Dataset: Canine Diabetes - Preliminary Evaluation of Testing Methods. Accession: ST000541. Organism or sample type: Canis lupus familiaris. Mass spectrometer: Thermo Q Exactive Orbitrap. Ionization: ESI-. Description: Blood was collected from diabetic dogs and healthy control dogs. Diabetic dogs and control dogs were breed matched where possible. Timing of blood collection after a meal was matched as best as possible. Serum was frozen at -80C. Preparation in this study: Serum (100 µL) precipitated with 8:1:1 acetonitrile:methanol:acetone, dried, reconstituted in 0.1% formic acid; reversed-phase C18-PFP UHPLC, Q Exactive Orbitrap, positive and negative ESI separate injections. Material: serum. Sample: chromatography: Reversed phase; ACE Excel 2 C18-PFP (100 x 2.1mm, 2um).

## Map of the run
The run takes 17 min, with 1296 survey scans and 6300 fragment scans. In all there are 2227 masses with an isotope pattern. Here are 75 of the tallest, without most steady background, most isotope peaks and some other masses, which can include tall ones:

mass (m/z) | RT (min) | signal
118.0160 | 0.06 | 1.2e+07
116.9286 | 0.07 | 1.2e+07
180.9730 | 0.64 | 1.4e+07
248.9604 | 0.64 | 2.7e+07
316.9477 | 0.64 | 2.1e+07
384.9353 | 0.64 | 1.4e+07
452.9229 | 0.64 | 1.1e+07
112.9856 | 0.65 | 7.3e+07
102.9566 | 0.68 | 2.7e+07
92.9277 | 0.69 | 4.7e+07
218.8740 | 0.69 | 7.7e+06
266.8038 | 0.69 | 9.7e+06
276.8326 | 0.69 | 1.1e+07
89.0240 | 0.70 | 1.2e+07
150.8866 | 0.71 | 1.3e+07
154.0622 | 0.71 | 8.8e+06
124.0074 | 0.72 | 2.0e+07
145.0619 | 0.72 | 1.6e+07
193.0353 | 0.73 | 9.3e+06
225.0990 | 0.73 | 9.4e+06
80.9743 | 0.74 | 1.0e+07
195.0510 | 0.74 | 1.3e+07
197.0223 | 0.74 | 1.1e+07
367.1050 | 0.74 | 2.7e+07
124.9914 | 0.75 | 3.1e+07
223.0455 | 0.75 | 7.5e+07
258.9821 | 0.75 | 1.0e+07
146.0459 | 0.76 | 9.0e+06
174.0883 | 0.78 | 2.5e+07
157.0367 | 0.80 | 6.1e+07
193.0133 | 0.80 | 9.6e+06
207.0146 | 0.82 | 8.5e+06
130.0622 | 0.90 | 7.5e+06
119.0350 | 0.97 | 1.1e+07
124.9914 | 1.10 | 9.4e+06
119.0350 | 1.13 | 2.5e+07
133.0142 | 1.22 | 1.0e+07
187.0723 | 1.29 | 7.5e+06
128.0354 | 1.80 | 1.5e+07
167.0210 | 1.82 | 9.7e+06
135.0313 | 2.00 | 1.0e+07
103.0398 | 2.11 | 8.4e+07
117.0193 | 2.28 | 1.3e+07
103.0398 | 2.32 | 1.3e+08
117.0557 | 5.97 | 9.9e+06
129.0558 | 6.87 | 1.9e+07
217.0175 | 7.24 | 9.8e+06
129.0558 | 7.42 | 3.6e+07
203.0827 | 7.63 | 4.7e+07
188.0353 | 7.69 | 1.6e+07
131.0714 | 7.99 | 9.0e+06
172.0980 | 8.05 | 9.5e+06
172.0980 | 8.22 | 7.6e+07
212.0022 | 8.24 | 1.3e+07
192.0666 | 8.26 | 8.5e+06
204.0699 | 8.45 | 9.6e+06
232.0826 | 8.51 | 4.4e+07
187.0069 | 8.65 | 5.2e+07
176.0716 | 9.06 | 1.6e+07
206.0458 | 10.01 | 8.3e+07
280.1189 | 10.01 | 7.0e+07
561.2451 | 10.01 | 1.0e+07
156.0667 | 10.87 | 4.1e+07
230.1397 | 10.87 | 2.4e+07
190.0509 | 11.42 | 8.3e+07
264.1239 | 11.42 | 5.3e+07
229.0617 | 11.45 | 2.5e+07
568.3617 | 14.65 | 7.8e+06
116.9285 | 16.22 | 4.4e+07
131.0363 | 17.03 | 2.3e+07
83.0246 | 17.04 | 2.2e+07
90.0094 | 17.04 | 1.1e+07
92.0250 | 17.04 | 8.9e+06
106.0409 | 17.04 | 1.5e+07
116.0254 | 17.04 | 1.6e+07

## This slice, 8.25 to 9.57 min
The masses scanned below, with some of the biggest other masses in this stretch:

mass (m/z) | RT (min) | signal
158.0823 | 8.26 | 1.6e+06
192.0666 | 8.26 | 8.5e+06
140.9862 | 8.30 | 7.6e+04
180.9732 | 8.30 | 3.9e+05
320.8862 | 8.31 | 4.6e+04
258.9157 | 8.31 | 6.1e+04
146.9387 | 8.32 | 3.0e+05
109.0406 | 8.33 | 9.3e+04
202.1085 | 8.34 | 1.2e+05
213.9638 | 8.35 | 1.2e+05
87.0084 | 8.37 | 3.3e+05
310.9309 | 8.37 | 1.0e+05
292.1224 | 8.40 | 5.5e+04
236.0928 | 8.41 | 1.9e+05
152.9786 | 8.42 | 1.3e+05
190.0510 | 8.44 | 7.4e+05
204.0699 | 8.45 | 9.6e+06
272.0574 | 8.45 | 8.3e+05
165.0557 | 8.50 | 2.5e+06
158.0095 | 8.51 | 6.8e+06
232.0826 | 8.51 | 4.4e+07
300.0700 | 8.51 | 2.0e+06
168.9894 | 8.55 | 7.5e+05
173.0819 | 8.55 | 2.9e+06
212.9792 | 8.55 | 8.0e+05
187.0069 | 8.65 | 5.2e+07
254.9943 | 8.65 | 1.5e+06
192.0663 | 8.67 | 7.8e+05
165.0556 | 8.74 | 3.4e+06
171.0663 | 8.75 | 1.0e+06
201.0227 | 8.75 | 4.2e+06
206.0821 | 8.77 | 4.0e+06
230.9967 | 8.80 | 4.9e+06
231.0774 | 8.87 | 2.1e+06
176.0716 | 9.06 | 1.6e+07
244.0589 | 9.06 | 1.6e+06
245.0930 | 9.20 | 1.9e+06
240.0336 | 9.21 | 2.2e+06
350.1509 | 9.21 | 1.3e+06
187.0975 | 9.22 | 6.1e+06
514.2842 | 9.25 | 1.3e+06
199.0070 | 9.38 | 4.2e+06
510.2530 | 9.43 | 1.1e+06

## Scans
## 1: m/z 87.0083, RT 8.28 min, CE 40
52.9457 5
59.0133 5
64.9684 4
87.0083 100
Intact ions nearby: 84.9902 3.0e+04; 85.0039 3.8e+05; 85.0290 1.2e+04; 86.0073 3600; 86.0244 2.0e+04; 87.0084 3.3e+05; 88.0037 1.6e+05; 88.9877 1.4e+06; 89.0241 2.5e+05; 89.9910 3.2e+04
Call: Tentative composition C3H3O3-.

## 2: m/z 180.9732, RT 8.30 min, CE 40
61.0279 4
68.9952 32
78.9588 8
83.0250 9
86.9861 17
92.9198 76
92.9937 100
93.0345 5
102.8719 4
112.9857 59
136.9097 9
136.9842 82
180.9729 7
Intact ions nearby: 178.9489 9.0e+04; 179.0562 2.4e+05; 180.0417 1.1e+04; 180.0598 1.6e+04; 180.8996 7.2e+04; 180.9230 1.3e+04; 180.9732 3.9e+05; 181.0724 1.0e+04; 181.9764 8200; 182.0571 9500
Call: Likely inorganic or metal-containing ion. Confidence 0.80.

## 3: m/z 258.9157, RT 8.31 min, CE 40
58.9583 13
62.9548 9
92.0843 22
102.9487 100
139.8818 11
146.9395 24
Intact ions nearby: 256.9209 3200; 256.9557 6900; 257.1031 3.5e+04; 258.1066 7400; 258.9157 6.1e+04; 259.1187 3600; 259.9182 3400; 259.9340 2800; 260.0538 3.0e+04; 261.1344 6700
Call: Likely inorganic or metal-containing ion. Confidence 0.80.

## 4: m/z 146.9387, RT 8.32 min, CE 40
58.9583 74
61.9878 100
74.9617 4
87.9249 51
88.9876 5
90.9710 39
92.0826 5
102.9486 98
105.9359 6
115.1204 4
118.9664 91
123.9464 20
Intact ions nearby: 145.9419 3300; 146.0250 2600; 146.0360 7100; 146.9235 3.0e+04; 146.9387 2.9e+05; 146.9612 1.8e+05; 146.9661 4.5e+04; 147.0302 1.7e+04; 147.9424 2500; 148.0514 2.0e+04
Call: Likely inorganic or metal-containing ion. Confidence 0.80.

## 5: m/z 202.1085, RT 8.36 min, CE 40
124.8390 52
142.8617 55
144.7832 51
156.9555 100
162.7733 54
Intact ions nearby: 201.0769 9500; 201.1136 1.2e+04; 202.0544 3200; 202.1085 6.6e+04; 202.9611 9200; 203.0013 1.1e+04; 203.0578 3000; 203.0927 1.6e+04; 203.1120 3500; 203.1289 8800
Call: Composition C9H16NO4-; not identified further. Some main peaks are unassigned, so the spectrum may be mixed.

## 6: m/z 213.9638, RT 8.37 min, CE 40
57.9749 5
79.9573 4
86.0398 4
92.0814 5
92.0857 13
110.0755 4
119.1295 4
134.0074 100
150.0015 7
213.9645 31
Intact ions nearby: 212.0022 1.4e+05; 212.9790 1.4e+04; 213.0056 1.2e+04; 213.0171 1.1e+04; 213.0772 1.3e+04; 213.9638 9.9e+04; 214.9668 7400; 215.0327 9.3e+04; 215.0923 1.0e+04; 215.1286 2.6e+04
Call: C7H4NO3S2-; most likely C7H5NO3S2 as [M-H]-. No structure assigned. Confidence 0.97.
Peaks: 57.9749 CNS-; 134.0074 C7H4NS- loss of SO3; 150.0015 C7H4NOS- loss of O2S; 213.9645 C7H4NO3S2- precursor
Possible structures for C7H5NO3S2 [M-H]- (probability): 0.48 2-Benzothiazolesulfonic acid, O=S(=O)(O)c1nc2ccccc2s1; 0.52 none of these

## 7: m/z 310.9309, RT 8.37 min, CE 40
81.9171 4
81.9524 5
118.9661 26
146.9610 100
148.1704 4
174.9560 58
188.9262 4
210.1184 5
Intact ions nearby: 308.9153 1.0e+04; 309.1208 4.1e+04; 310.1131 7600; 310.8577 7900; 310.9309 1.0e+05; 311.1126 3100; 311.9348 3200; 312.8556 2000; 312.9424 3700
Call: Likely inorganic or metal-containing ion. Confidence 0.80.

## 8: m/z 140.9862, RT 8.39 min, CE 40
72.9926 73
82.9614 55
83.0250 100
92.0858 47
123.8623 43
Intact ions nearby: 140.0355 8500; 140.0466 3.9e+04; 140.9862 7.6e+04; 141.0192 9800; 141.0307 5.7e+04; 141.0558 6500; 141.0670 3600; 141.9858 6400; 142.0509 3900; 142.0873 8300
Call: Tentative composition C2H5O5S-. Some main peaks are unassigned, so the spectrum may be mixed. The spectrum may be mixed.

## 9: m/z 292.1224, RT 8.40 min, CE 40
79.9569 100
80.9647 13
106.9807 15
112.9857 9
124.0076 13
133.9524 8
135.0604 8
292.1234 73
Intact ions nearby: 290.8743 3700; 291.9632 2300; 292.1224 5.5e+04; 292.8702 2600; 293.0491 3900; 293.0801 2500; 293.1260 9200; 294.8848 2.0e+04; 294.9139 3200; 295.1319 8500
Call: C12H22NO5S-; most likely C12H23NO5S as [M-H]-. No structure assigned. Confidence 0.79.
Peaks: 80.9647 HO3S-; 106.9807 C2H3O3S-; 124.0076 C2H6NO3S-; 292.1234 C12H22NO5S- precursor

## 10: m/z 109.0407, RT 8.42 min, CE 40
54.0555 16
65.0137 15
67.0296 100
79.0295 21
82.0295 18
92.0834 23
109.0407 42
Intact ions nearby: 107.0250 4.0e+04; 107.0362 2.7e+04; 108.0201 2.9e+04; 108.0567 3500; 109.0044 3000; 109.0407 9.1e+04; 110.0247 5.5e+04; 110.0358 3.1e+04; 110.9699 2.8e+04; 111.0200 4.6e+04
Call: C5H5N2O-; most likely C5H6N2O as [M-H]-. No structure assigned. Confidence 0.96.
Peaks: 65.0137 C3HN2- loss of C2H4O; 67.0296 C3H3N2- loss of C2H2O; 79.0295 C4H3N2- loss of CH2O; 82.0295 C4H4NO- loss of HCN; 109.0407 C5H5N2O- precursor
Possible structures for C5H6N2O [M-H]- (probability): 0.43 N-[(Z)-2-cyanoethenyl]acetamide, CC(=O)NC=CC#N; 0.08 N-(1-cyanoethenyl)acetamide, C=C(C#N)NC(C)=O; 0.49 none of these

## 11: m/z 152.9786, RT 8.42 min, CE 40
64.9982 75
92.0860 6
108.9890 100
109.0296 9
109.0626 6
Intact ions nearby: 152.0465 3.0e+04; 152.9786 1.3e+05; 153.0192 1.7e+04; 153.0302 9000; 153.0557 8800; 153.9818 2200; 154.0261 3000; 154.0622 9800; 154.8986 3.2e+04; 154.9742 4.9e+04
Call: Likely inorganic or metal-containing ion. This scan alone may not settle the call. Confidence 0.76.

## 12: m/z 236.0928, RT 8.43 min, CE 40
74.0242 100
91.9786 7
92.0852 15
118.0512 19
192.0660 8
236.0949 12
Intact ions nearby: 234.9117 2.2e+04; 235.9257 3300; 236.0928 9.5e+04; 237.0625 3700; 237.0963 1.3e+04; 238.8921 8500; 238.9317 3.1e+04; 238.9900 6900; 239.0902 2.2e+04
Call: C12H14NO4-; most likely C12H15NO4 as [M-H]-. No structure assigned. Confidence 0.92. Class: Carboxylic acids and derivatives.
Peaks: 74.0242 C2H4NO2-; 118.0512 C4H8NO3-; 192.0660 C10H10NO3- loss of C2H4O; 236.0949 C12H14NO4- precursor
Possible structures for C12H15NO4 [M-H]- (probability): 0.29 phenylacetylthreonine, CC(O)C(NC(=O)Cc1ccccc1)C(=O)O; 0.07 2-[[2-[3-(methoxymethyl)phenyl]acetyl]amino]acetic acid, COCc1cccc(CC(=O)NCC(=O)O)c1; 0.64 none of these

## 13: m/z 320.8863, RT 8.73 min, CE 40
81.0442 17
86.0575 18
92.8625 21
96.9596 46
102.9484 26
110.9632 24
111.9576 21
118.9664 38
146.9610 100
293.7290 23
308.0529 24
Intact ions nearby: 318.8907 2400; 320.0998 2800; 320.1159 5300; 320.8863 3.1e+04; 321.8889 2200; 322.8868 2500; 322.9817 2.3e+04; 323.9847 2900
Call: Likely inorganic or metal-containing ion. Confidence 0.65.

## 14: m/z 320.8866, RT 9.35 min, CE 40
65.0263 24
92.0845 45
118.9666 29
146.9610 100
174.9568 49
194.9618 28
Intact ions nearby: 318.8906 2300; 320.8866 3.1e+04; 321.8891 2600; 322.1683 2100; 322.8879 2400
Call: Likely inorganic or metal-containing ion. Confidence 0.80.

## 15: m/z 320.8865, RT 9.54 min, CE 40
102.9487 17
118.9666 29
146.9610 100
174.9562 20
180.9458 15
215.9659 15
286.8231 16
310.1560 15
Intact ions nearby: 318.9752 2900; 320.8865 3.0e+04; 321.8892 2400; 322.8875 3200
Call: Likely inorganic or metal-containing ion. Confidence 0.80.

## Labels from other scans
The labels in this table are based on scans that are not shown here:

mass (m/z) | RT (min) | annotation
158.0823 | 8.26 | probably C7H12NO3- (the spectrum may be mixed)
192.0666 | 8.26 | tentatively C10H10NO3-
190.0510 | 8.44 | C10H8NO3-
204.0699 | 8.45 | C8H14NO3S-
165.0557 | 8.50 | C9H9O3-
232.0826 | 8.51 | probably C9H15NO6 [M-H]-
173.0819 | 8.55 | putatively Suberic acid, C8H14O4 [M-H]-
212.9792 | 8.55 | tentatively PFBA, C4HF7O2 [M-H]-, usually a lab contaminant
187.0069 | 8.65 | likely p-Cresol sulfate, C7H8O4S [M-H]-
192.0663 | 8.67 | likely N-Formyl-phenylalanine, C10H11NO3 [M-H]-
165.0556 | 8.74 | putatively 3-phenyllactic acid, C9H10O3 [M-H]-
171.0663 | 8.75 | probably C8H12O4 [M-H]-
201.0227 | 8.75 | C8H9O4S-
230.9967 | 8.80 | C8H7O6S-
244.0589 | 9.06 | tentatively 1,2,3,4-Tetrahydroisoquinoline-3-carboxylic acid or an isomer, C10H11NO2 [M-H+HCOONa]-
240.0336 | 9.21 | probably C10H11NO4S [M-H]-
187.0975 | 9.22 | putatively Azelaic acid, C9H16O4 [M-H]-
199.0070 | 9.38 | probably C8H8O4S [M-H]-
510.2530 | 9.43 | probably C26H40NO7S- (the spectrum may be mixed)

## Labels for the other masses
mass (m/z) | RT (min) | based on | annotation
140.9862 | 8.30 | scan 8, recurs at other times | tentatively C2H5O5S- (the spectrum may be mixed) (perhaps background, or a peak's tail)
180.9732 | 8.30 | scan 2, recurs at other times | probably an inorganic or metal-containing ion (perhaps background, or a peak's tail)
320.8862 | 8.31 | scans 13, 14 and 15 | probably an inorganic or metal-containing ion
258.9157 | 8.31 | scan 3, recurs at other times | probably an inorganic or metal-containing ion (perhaps background, or a peak's tail)
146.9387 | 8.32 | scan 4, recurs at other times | probably an inorganic or metal-containing ion (perhaps background, or a peak's tail)
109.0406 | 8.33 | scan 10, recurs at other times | probably C5H6N2O [M-H]- (perhaps background, or a peak's tail)
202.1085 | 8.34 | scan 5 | probably C9H16NO4- (the spectrum may be mixed)
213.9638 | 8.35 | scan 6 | probably C7H5NO3S2 [M-H]-
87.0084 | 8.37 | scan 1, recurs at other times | tentatively C3H3O3- (perhaps background, or a peak's tail)
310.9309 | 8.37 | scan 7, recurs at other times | probably an inorganic or metal-containing ion (perhaps background, or a peak's tail)
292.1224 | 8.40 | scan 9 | probably C12H23NO5S [M-H]-
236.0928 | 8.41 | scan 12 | probably C12H15NO4 [M-H]-
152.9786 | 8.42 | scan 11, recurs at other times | probably an inorganic or metal-containing ion (perhaps background, or a peak's tail)
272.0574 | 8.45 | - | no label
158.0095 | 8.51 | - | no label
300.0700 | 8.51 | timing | probably [M-H+HCOONa]- of the molecule that gives 232.0826 (C9H15NO6)
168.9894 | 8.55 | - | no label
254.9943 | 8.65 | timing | probably [M-H+HCOONa]- of the molecule that gives 187.0069 (likely p-Cresol sulfate)
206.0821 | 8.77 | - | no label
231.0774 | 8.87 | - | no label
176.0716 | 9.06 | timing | probably [M-H]- of the molecule that gives 244.0589 (C10H11NO2)
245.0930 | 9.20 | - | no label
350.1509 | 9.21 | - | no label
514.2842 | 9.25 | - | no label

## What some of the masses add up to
- At 8.51 min, 2 masses probably come from one molecule, C9H15NO6: 232.0826 [M-H]- and 300.0700 [M-H+HCOONa]-.
- At 8.65 min, 2 masses probably come from one molecule, likely p-Cresol sulfate (C7H8O4S): 187.0069 [M-H]- and 254.9943 [M-H+HCOONa]-.
- At 9.06 min, 2 masses probably come from one molecule, tentatively 1,2,3,4-Tetrahydroisoquinoline-3-carboxylic acid or an isomer (C10H11NO2): 244.0589 [M-H+HCOONa]- and 176.0716 [M-H]-.